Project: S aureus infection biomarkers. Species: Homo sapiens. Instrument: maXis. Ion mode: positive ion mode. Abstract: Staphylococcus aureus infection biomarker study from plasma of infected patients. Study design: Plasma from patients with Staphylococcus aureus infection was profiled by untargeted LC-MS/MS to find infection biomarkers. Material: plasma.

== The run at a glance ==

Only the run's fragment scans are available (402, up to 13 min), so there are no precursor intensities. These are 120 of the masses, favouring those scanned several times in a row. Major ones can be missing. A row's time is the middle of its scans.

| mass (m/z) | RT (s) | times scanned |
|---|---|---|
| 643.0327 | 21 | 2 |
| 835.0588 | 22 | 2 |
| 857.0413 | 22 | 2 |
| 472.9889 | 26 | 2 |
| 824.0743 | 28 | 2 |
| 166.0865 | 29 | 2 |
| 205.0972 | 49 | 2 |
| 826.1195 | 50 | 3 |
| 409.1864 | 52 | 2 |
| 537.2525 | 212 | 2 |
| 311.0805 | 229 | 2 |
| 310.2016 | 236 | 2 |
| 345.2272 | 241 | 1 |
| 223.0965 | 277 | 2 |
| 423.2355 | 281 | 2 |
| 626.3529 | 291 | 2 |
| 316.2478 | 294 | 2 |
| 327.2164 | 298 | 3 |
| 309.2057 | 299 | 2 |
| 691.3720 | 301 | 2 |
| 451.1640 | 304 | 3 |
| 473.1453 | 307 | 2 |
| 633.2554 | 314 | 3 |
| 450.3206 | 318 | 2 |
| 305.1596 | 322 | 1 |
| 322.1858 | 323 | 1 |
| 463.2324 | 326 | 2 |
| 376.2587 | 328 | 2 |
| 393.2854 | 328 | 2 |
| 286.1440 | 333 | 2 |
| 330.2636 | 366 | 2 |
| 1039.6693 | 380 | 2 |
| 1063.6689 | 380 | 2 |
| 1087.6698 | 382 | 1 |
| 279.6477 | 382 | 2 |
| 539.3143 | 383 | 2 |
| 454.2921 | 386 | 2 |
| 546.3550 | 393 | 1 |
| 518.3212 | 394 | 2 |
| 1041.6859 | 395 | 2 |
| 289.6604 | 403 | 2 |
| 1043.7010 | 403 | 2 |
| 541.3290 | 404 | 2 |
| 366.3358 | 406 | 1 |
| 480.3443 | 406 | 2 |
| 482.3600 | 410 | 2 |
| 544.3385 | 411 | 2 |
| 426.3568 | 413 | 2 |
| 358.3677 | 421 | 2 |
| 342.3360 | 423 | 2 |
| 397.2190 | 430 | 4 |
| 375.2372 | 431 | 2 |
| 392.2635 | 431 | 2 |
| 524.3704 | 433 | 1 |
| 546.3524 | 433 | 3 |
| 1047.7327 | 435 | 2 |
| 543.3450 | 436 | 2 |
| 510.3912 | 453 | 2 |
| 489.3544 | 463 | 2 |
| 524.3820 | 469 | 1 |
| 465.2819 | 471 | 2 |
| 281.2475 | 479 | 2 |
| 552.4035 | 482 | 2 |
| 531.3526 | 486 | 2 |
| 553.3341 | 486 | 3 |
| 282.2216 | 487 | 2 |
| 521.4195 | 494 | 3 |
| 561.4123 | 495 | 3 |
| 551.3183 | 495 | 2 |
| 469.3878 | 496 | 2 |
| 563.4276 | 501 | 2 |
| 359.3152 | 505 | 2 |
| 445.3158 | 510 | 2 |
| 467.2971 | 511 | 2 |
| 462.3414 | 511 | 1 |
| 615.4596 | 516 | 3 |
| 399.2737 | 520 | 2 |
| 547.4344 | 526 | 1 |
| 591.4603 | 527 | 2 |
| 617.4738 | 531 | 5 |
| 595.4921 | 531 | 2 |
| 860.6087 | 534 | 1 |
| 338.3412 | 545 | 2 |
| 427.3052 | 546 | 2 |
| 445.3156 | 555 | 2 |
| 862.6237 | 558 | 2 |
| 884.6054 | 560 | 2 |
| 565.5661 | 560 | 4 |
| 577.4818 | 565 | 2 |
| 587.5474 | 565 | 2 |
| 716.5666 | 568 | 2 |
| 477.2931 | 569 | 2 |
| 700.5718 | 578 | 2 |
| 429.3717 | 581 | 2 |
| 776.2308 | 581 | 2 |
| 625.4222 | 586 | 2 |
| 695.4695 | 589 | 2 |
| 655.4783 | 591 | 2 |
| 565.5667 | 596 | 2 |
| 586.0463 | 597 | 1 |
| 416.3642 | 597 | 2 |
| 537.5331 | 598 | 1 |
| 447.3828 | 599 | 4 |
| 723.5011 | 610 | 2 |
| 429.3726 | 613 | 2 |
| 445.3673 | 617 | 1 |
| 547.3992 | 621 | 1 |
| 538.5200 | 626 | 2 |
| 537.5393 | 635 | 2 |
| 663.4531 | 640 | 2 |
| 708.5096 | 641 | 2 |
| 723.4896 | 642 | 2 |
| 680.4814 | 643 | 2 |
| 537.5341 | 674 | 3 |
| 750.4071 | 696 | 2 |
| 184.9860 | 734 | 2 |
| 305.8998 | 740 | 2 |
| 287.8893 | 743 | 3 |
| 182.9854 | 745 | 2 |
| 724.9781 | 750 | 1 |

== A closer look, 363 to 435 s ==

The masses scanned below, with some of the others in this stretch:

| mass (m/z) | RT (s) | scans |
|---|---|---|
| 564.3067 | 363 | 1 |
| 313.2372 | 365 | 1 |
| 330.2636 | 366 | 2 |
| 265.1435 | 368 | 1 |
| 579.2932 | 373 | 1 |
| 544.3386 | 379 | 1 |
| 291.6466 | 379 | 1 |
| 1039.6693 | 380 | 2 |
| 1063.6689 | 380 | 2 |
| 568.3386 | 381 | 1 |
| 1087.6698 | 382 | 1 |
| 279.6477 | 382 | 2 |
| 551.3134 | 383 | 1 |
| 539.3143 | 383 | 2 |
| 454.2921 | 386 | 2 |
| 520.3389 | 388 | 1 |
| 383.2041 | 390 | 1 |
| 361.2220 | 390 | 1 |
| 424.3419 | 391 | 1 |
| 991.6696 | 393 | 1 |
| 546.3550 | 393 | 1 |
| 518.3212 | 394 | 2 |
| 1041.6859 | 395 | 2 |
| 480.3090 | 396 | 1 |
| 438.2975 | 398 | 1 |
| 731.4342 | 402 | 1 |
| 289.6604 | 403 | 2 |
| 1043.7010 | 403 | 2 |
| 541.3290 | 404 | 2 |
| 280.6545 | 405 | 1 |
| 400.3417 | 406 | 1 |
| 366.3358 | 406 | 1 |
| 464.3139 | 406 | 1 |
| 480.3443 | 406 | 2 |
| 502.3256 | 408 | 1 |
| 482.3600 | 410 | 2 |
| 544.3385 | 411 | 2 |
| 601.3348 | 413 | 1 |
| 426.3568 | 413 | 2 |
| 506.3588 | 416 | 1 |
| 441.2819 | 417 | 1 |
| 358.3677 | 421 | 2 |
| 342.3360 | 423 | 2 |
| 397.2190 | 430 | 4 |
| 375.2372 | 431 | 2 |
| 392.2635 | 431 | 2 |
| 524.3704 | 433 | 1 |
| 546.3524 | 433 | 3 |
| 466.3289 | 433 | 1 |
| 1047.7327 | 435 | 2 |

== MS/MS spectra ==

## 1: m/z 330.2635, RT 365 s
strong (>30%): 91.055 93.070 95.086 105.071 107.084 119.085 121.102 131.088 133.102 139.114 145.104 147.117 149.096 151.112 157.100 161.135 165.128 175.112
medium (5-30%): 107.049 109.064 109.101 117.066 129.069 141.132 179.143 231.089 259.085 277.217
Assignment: Likely formula C18H32O4 ([M+NH4]+, ion C18H36NO4+).
Annotated peaks: 277.217 C18H29O2+ | 179.143 C12H19O+ | 175.112 C12H15O+ | 165.128 C11H17O+ | 151.112 C10H15O+ | 149.096 C10H13O+ | 147.117 C11H15+ | 133.102 C10H13+ | 121.102 C9H13+ | 119.085 C9H11+ | 109.101 C8H13+ | 107.049 C7H7O+ | 105.071 C8H9+ | 95.086 C7H11+ | 93.070 C7H9+ | 91.055 C7H7+
Structure candidates for C18H32O4 [M+NH4]+, most likely first: CCCCCC1OC1CC1OC1CCCCCCCC(=O)O (6%) | something else (94%)

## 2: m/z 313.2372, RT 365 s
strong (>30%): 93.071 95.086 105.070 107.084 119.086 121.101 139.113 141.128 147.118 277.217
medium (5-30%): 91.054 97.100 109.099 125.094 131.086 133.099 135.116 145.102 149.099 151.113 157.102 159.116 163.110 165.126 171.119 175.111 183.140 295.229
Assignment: Elutes with scan 1, and together they fit one molecule, C18H32O4, as [M+NH4]+ there and [M+H]+ here. So this ion is probably C18H33O4+.
Annotated peaks: 277.217 C18H29O2+ | 159.116 C12H15+ | 157.102 C12H13+ | 151.113 C10H15O+ | 145.102 C11H13+ | 141.128 C9H17O+ | 131.086 C10H11+ | 121.101 C9H13+ | 119.086 C9H11+ | 105.070 C8H9+ | 95.086 C7H11+ | 93.071 C7H9+ | 91.054 C7H7+

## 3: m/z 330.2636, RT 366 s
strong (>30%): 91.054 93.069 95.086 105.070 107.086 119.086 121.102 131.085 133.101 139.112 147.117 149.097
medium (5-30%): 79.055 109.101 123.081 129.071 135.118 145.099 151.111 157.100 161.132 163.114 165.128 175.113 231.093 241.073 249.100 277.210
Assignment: Likely formula C18H32O4 ([M+NH4]+, ion C18H36NO4+).
Annotated peaks: 165.128 C11H17O+ | 161.132 C12H17+ | 151.111 C10H15O+ | 149.097 C10H13O+ | 147.117 C11H15+ | 139.112 C9H15O+ | 133.101 C10H13+ | 131.085 C10H11+ | 129.071 C10H9+ | 123.081 C8H11O+ | 121.102 C9H13+ | 119.086 C9H11+ | 109.101 C8H13+ | 107.086 C8H11+ | 105.070 C8H9+ | 95.086 C7H11+ | 93.069 C7H9+ | 91.054 C7H7+ | 79.055 C6H7+

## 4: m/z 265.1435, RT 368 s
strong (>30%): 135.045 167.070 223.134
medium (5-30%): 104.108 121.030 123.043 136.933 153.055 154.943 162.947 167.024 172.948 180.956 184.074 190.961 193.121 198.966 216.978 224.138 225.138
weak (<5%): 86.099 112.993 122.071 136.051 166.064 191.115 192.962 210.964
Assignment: Composition C15H21O4+; not identified further. A better scan would help confirm this.
Annotated peaks: 223.134 C13H19O3+ | 167.070 C9H11O3+ | 153.055 C8H9O3+ | 135.045 C8H7O2+

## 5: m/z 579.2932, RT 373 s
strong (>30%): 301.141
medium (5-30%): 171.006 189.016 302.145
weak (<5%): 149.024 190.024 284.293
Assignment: Composition C32H44NaO8+; not identified further.
Annotated peaks: 301.141 C16H22NaO4+ | 189.016 C8H6NaO4+

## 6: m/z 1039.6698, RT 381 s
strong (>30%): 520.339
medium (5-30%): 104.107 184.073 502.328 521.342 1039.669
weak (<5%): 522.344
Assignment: Best ion formula, uncertain: C52H101N2O14P2+. Some main peaks are unassigned, so the spectrum may be mixed.

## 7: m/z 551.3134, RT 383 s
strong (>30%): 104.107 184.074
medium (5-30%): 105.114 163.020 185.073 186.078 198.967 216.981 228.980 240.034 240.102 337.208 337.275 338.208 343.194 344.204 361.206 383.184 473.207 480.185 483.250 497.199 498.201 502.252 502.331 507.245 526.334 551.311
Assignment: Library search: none. No confident formula. Small ions: 105.114 C3H13N4+, 104.107 C5H14NO+.

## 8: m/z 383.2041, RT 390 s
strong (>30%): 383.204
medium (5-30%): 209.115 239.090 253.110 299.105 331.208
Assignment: Best ion formula, uncertain: C18H32NaO7+.

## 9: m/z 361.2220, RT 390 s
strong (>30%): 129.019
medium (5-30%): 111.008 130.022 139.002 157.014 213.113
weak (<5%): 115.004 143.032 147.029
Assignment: Likely Tributyl citrate, CCCCOC(=O)CC(O)(CC(=O)OCCCC)C(=O)OCCCC (C18H32O7, [M+H]+). Class: Carboxylic acids and derivatives.
Annotated peaks: 213.113 C11H17O4+ | 157.014 C6H5O5+ | 147.029 C5H7O5+ | 129.019 C5H5O4+ | 111.008 C5H3O3+
Structure candidates for C18H32O7 [M+H]+, most likely first: Tributyl citrate, CCCCOC(=O)CC(O)(CC(=O)OCCCC)C(=O)OCCCC (78%) | dibutyl 2-(1-butylperoxyethenyl)-2-hydroxybutanedioate, C=C(OOCCCC)C(O)(CC(=O)OCCCC)C(=O)OCCCC (5%) | tris(2-methylpropyl) 2-hydroxypropane-1,2,3-tricarboxylate, CC(C)COC(=O)CC(O)(CC(=O)OCC(C)C)C(=O)OCC(C)C (4%) | something else (13%)

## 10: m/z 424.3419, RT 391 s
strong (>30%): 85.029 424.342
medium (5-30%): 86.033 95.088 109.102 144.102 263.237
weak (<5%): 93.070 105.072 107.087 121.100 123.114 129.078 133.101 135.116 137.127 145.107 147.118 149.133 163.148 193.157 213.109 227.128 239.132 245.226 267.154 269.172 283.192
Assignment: [M]+ of CAR 18:2, C25H46NO4.
Annotated peaks: 424.342 C25H46NO4+ precursor | 283.192 C16H27O4+ | 263.237 C18H31O+ | 245.226 C18H29+ | 227.128 C12H19O4+ | 163.148 C12H19+ | 149.133 C11H17+ | 147.118 C11H15+ | 144.102 C7H14NO2+ | 135.116 C10H15+ | 133.101 C10H13+ | 109.102 C8H13+ | 93.070 C7H9+ | 85.029 C4H5O2+

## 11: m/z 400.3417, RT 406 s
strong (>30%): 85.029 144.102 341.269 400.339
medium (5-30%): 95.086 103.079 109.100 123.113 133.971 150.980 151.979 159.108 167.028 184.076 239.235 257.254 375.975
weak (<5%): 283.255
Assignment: Fragments are those of a acylcarnitine. Mass fits CAR 16:0, C23H45NO4, as [M+H]+.
Annotated peaks: 400.339 C23H46NO4+ precursor | 341.269 C20H37O4+ | 144.102 C7H14NO2+ | 95.086 C7H11+ | 85.029 C4H5O2+

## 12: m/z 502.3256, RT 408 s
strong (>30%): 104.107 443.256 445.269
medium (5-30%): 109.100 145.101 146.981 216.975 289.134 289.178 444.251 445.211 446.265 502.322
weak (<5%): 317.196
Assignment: Likely formula C24H50NO6P ([M+Na]+, ion C24H50NNaO6P+). Class: Glycerophospholipids.
Annotated peaks: 446.265 C20H42NNaO6P+ | 445.269 C21H43NaO6P+ | 444.251 C20H40NNaO6P+ | 443.256 C21H41NaO6P+ | 146.981 C2H5NaO4P+ | 145.101 C11H13+ | 109.100 C8H13+ | 104.107 C5H14NO+

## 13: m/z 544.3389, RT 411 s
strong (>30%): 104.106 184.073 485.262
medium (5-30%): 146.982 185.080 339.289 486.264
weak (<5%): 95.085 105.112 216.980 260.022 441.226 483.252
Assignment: Composition C26H52NNaO7P+; not identified further. Class: Glycerophospholipids.
Annotated peaks: 146.982 C2H5NaO4P+ | 104.106 C5H14NO+

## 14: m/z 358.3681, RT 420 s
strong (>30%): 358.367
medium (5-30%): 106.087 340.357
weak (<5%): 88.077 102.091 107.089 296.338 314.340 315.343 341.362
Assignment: Composition C22H48NO2+; not identified further.
Annotated peaks: 358.367 C22H48NO2+ precursor | 340.357 C22H46NO+

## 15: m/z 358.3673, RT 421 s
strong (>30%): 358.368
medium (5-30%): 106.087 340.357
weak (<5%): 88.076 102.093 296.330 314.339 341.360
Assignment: Composition C22H48NO2+; not identified further.
Annotated peaks: 358.368 C22H48NO2+ precursor | 340.357 C22H46NO+

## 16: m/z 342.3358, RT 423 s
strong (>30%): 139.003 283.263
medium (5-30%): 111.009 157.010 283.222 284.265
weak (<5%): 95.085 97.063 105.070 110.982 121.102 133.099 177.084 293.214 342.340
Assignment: Best ion formula, uncertain: C21H44NO2+. A better scan would help confirm this.
Annotated peaks: 342.340 C21H44NO2+ precursor | 283.263 C18H35O2+ | 95.085 C7H11+

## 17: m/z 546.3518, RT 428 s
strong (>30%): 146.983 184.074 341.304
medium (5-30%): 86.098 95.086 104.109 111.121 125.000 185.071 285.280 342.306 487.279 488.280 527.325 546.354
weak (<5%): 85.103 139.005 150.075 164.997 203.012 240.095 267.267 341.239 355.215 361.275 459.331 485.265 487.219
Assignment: Composition C26H54NNaO7P+; not identified further. Class: Glycerophospholipids.
Annotated peaks: 546.354 C26H54NNaO7P+ precursor | 487.279 C23H45NaO7P+ | 341.304 C21H41O3+ | 285.280 C18H37O2+ | 146.983 C2H5NaO4P+ | 95.086 C7H11+

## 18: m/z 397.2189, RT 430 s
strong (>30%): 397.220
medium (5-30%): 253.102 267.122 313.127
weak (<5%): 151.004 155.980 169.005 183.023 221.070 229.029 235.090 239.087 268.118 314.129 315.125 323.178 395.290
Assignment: Likely formula C19H34O7 ([M+Na]+, ion C19H34NaO7+). Class: Carboxylic acids and derivatives. Another ion of the same compound would help confirm this.
Annotated peaks: 397.220 C19H34NaO7+ precursor | 313.127 C13H22NaO7+ | 267.122 C12H20NaO5+

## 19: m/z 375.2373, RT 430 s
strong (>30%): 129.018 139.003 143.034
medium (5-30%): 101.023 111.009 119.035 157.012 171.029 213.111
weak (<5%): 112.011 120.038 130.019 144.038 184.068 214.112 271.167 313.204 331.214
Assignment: Elutes with scan 18, and together they fit one molecule, C19H34O7, as [M+Na]+ there and [M+H]+ here. So this ion is probably C19H35O7+.
Annotated peaks: 171.029 C7H7O5+ | 143.034 C6H7O4+ | 129.018 C5H5O4+ | 101.023 C4H5O3+

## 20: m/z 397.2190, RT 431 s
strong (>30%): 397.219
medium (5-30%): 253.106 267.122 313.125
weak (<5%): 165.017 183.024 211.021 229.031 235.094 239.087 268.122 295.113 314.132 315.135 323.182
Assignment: Composition C19H34NaO7+; not identified further. Another ion of the same compound would help confirm this.

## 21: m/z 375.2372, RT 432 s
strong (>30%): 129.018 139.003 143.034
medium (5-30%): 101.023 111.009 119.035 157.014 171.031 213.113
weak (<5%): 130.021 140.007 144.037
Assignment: Appears at about the same time as scan 18, and together they fit one molecule, C19H34O7, as [M+Na]+ there and [M+H]+ here. So this ion is probably C19H35O7+.
Annotated peaks: 213.113 C11H17O4+ | 157.014 C6H5O5+ | 143.034 C6H7O4+ | 129.018 C5H5O4+ | 119.035 C4H7O4+ | 111.009 C5H3O3+ | 101.023 C4H5O3+

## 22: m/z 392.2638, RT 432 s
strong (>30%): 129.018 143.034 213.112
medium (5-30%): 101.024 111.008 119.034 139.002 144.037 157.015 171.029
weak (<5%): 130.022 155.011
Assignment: Appears at about the same time as scan 18, and together they fit one molecule, C19H34O7, as [M+Na]+ there and [M+NH4]+ here. Tentatively CCCCCCCOC(=O)C(O)(CC(=O)OCCC)CC(=O)OCCC or a related isomer (C19H34O7, [M+NH4]+). Class: Carboxylic acids and derivatives.
Annotated peaks: 213.112 C11H17O4+ | 171.029 C7H7O5+ | 143.034 C6H7O4+ | 129.018 C5H5O4+ | 119.034 C4H7O4+ | 111.008 C5H3O3+ | 101.024 C4H5O3+

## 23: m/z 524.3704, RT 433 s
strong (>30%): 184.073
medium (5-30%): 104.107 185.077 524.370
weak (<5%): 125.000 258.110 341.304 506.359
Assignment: Lipid: LPC 18:0 (C26H54NO7P, [M+H]+).
Annotated peaks: 524.370 C26H55NO7P+ precursor | 184.073 C5H15NO4P+ | 125.000 C2H6O4P+ | 104.107 C5H14NO+

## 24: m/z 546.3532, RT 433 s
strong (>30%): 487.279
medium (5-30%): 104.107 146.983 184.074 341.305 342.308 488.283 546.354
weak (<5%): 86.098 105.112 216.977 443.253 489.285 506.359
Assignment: Comes out with scan 23, and together they fit one molecule, C26H54NO7P, as [M+H]+ there and [M+Na]+ here. LPC 18:0, C26H54NO7P, [M+Na]+ (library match).
Annotated peaks: 546.354 C26H54NNaO7P+ precursor | 487.279 C23H45NaO7P+ | 443.253 C21H41NaO6P+ | 341.305 C21H41O3+ | 146.983 C2H5NaO4P+ | 104.107 C5H14NO+

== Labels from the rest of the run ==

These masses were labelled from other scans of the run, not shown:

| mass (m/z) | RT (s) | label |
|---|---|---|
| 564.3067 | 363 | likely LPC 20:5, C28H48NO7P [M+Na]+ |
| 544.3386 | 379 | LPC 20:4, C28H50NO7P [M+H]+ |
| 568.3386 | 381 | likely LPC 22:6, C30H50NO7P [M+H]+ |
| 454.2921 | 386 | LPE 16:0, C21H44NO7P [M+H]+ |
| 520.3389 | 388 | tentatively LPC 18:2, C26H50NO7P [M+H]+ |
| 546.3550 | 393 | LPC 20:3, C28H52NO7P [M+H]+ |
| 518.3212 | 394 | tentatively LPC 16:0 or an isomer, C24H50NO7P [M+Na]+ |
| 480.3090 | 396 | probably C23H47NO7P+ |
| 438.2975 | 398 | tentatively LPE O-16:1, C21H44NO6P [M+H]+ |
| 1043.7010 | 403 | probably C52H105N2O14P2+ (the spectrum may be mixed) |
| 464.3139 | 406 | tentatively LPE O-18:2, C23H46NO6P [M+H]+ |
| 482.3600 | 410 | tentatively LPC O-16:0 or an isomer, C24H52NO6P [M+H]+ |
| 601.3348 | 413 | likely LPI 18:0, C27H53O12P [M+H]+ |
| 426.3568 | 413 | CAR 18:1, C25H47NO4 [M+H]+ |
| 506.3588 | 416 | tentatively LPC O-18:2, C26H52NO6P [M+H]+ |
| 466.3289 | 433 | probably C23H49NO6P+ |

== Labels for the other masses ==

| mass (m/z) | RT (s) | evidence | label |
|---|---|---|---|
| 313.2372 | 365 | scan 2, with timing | probably [M+H]+ of the molecule that gives 330.2636 (C18H32O4) |
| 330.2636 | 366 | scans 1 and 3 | probably C18H32O4 [M+NH4]+ |
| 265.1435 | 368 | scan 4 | probably C15H21O4+ |
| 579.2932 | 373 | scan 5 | C32H44NaO8+ |
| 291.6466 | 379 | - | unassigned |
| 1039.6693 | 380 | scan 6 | tentatively C52H101N2O14P2+ (the spectrum may be mixed) |
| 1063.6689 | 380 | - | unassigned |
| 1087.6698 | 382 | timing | probably [2M+H]+ of the molecule that gives 544.3386 (LPC 20:4) |
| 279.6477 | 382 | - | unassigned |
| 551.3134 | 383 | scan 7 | unassigned |
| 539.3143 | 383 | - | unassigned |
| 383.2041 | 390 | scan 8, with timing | probably [M+Na]+ of the molecule that gives 361.2220 (likely Tributyl citrate), usually a lab contaminant |
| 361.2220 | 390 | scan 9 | likely Tributyl citrate, C18H32O7 [M+H]+, usually a lab contaminant |
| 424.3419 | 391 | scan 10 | CAR 18:2, C25H46NO4 [M]+ |
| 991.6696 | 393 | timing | probably [2M+H]+ of the molecule that gives 518.3212 (tentatively LPC 16:0 or an isomer) |
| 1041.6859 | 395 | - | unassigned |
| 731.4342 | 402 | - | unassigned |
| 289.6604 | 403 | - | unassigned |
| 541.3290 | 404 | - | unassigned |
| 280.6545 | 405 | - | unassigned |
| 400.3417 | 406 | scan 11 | CAR 16:0, C23H45NO4 [M+H]+ |
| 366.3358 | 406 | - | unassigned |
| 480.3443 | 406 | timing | probably [M+H]+ of the molecule that gives 502.3256 (C24H50NO6P) |
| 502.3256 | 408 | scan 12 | probably C24H50NO6P [M+Na]+ |
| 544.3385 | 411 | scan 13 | C26H52NNaO7P+ |
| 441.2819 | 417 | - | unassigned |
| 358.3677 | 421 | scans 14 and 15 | C22H48NO2+ |
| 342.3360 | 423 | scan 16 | tentatively C21H44NO2+ |
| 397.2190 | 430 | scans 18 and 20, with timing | probably [M+Na]+ of the molecule that gives 392.2635 (tentatively CCCCCCCOC(=O)C(O)(CC(=O)OCCC)CC(=O)OCCC or an isomer) |
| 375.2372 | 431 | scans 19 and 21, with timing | probably [M+H]+ of the molecule that gives 392.2635 (tentatively CCCCCCCOC(=O)C(O)(CC(=O)OCCC)CC(=O)OCCC or an isomer) |
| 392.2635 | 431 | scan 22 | tentatively CCCCCCCOC(=O)C(O)(CC(=O)OCCC)CC(=O)OCCC or an isomer, C19H34O7 [M+NH4]+ |
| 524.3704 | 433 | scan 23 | LPC 18:0, C26H54NO7P [M+H]+ |
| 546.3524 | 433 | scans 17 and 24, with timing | probably [M+Na]+ of the molecule that gives 524.3704 (LPC 18:0) |
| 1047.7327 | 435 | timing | probably [2M+H]+ of the molecule that gives 524.3704 (LPC 18:0) |

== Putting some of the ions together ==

- At 366 s, 2 masses probably come from one molecule, C18H32O4: 330.2636 [M+NH4]+ and 313.2372 [M+H]+.
- At 379 s, 2 masses probably come from one molecule, LPC 20:4 (C28H50NO7P): 544.3386 [M+H]+ and 1087.6698 [2M+H]+.
- At 390 s, 2 masses probably come from one molecule, likely Tributyl citrate (C18H32O7), usually a lab contaminant: 361.2220 [M+H]+ and 383.2041 [M+Na]+.
- At 394 s, 2 masses probably come from one molecule, tentatively LPC 16:0 or an isomer (C24H50NO7P): 518.3212 [M+Na]+ and 991.6696 [2M+H]+.
- At 408 s, 2 masses probably come from one molecule, C24H50NO6P: 502.3256 [M+Na]+ and 480.3443 [M+H]+.
- At 431 s, 3 masses probably come from one molecule, tentatively CCCCCCCOC(=O)C(O)(CC(=O)OCCC)CC(=O)OCCC or an isomer (C19H34O7): 392.2635 [M+NH4]+, 375.2372 [M+H]+ and 397.2190 [M+Na]+.
- At 433 s, 3 masses probably come from one molecule, LPC 18:0 (C26H54NO7P): 524.3704 [M+H]+, 546.3524 [M+Na]+ and 1047.7327 [2M+H]+.